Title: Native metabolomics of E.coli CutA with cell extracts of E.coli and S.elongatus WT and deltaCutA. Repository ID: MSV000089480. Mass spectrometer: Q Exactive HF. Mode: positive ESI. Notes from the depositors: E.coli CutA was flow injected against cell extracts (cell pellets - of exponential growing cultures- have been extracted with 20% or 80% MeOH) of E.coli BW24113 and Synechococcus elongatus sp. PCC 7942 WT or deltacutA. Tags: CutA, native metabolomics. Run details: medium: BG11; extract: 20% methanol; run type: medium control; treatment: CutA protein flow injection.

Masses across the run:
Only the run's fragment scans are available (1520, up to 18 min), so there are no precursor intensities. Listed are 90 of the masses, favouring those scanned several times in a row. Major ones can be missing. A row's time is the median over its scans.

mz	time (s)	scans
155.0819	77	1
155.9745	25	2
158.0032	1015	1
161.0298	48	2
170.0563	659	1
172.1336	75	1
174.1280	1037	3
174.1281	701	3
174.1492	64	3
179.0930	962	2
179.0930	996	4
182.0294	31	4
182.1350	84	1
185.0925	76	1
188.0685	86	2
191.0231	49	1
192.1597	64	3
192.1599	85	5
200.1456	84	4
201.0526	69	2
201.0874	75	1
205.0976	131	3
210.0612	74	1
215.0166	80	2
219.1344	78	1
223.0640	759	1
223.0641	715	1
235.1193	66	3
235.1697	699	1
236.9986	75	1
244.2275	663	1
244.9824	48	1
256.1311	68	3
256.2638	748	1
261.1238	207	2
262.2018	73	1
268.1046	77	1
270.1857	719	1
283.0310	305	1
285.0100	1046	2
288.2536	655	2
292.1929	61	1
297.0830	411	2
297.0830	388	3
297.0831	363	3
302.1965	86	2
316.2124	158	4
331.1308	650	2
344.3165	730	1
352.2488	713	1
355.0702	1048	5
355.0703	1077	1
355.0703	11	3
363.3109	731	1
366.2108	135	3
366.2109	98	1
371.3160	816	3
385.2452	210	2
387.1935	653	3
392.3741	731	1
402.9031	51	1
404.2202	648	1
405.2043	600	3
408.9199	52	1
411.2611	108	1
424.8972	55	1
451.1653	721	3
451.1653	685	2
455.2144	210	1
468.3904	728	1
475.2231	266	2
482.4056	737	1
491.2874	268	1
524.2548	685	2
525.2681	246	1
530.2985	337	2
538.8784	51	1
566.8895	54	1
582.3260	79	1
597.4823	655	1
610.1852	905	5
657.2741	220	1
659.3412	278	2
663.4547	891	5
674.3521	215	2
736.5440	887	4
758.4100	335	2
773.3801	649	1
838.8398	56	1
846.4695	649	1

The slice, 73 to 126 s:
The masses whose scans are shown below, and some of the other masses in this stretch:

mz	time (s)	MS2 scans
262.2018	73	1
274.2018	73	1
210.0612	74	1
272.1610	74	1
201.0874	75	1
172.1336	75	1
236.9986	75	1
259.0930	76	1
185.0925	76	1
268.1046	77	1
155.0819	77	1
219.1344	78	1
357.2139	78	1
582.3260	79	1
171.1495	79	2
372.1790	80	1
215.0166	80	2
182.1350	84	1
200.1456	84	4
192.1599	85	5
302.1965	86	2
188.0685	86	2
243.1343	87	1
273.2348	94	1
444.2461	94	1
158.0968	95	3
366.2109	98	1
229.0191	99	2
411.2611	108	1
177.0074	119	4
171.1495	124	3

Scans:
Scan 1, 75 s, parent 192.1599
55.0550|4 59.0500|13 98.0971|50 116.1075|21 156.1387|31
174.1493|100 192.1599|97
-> C9H21NO3, seen as [M+H]+. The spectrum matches Triisopropanolamine, CC(O)CN(CC(C)O)CC(C)O (MSI level 2). Regioisomers cannot be ruled out by MS2.

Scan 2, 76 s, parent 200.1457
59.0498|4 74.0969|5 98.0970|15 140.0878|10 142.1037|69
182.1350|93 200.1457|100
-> C9H18BNO3, seen as [M+H]+. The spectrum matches Triisopropanolamine borate, CC1CN2CC(C)OB(O1)OC(C)C2 (MSI level 2).

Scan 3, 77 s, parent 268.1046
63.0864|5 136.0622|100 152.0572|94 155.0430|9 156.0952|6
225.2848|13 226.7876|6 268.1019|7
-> Fragment formulas: 152.0572 C5H6N5O+, 136.0622 C5H6N5+. The ion is C10H14N5O4+.
Candidates for C10H13N5O4 [M+H]+, with the chance of each: Nc1nc(=O)c2ncn(C3OC(CO)CC3O)c2[nH]1 6%; 2-(hydroxymethyl)-5-(2-imino-1H-purin-9-yl)oxolane-3,4-diol, N=c1nc2c(c[nH]1)ncn2C1OC(CO)C(O)C1O 4%; Nc1c2ncn(C3OC(CO)CC3O)c2nc[n+]1[O-] (in silico) 3%; 8-Oxo-2-deoxyadenosine, Nc1ncnc2c1[nH]c(=O)n2C1CC(O)C(CO)O1 3%; other 84%

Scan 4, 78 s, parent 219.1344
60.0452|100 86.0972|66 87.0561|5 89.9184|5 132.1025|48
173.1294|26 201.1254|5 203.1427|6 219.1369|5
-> [M+H]+, C9H18N2O4, CC(C)CC(NC(=O)C(N)CO)C(=O)O, Serylleucine [level 2] Regioisomers cannot be ruled out by MS2. Compound class: Organic acids and derivatives / Carboxylic acids and derivatives.

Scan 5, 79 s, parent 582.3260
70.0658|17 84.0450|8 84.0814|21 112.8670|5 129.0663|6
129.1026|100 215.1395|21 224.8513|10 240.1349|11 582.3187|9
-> The ion is C26H44N7O8+. Class: Polypeptides.

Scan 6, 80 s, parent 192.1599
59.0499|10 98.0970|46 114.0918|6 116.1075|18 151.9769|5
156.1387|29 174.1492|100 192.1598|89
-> Losses: H2O (water) to 174.1492. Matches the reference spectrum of Triisopropanolamine. Formula C9H21NO3, ion [M+H]+, structure CC(O)CN(CC(C)O)CC(C)O.

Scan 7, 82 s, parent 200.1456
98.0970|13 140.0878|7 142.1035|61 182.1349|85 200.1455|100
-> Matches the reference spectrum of Triisopropanolamine borate. Formula C9H18BNO3, ion [M+H]+, structure CC1CN2CC(C)OB(O1)OC(C)C2. No standard was run, so an isomer is possible.

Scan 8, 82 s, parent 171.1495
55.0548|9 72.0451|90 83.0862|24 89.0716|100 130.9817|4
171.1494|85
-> Ion C9H19N2O+, likely [M+H]+ of C9H18N2O; structure open.
Candidates for C9H18N2O [M+H]+, with the chance of each: 3-Cyclohexyl-1,1-dimethylurea, CN(C)C(=O)NC1CCCCC1 28%; other 72%

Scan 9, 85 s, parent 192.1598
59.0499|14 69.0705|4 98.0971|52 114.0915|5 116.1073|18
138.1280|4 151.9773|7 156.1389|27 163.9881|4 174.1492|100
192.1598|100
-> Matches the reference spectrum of Triisopropanolamine. Formula C9H21NO3, ion [M+H]+, structure CC(O)CN(CC(C)O)CC(C)O.

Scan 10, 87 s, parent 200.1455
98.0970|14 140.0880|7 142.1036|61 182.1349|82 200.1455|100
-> [M+H]+ of Triisopropanolamine borate (C9H18BNO3); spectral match. CC1CN2CC(C)OB(O1)OC(C)C2

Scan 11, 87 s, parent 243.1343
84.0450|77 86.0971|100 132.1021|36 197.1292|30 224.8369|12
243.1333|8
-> The ion is C11H19N2O4+. Class: Carboxylic acids and derivatives.

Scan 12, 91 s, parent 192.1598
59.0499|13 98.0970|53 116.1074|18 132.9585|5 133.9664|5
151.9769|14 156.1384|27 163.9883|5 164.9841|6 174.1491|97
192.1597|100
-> Losses: H2O (water) to 174.1491, H4O2 (two waters) to 156.1384. [M+H]+ of Triisopropanolamine (C9H21NO3); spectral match. CC(O)CN(CC(C)O)CC(C)O

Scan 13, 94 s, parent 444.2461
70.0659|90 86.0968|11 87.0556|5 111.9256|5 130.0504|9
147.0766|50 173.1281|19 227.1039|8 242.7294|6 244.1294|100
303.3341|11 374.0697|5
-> Ion C19H34N5O7+, likely [M+H]+ of C19H33N5O7; structure open.

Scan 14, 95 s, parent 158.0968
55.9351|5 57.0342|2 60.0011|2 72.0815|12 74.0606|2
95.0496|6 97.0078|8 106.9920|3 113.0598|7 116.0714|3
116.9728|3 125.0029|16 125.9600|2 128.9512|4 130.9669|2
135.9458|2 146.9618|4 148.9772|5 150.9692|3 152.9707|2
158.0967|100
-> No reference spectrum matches. Formula: undetermined.

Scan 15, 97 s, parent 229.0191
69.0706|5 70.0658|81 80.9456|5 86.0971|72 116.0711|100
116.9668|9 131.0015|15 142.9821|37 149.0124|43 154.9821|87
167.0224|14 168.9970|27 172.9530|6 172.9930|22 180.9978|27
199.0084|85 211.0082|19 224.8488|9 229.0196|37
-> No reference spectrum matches. Formula: undetermined. Neutral losses: H2O to 211.0082, CH2O to 199.0084, C2H4O2 to 168.9970.

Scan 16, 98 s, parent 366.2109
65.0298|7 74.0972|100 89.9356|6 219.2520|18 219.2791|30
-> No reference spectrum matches. Formula candidates: C20H32NO3S+ 0.21. Small ions: 74.0972 C4H12N+.

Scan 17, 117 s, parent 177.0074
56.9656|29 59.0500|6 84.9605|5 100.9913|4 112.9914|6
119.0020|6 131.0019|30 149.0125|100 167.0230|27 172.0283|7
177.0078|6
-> Reads as calcium adduct ion (CaC4H9O5+).

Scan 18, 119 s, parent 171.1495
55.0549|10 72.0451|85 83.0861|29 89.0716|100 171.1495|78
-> Ion C9H19N2O+, likely [M+H]+ of C9H18N2O; structure open.
Candidates for C9H18N2O [M+H]+, with the chance of each: 3-Cyclohexyl-1,1-dimethylurea, CN(C)C(=O)NC1CCCCC1 28%; other 72%

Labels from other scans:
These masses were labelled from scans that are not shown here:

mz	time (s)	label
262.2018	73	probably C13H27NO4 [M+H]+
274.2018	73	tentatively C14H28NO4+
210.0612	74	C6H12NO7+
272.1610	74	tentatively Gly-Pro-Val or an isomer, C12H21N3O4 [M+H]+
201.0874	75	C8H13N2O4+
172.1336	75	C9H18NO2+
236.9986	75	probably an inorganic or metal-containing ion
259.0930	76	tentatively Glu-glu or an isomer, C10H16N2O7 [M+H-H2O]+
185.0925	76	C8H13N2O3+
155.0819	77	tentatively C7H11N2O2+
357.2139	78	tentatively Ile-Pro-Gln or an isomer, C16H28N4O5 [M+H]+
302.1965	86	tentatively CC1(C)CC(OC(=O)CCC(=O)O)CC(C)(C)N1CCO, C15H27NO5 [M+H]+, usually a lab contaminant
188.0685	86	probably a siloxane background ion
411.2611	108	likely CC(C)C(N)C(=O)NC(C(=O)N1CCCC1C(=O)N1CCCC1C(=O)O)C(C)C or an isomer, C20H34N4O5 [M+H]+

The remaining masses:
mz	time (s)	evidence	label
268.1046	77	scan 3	C10H14N5O4+
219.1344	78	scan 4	putatively Serylleucine or an isomer, C9H18N2O4 [M+H]+
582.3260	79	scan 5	C26H44N7O8+
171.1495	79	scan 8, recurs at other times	probably C9H18N2O [M+H]+ (perhaps background, or a peak's tail)
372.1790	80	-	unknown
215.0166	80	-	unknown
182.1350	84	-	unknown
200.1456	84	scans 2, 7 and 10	putatively Triisopropanolamine borate, C9H18BNO3 [M+H]+, usually a lab contaminant
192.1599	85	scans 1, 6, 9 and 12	putatively Triisopropanolamine, C9H21NO3 [M+H]+, usually a lab contaminant
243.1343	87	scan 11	C11H19N2O4+
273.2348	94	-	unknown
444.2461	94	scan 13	probably C19H33N5O7 [M+H]+
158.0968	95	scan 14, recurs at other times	unknown (perhaps background, or a peak's tail)
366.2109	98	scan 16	unknown
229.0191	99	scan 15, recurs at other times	unknown (perhaps background, or a peak's tail)
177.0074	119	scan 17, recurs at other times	probably a calcium adduct ion (perhaps background, or a peak's tail)
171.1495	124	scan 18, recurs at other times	probably C9H18N2O [M+H]+ (perhaps background, or a peak's tail)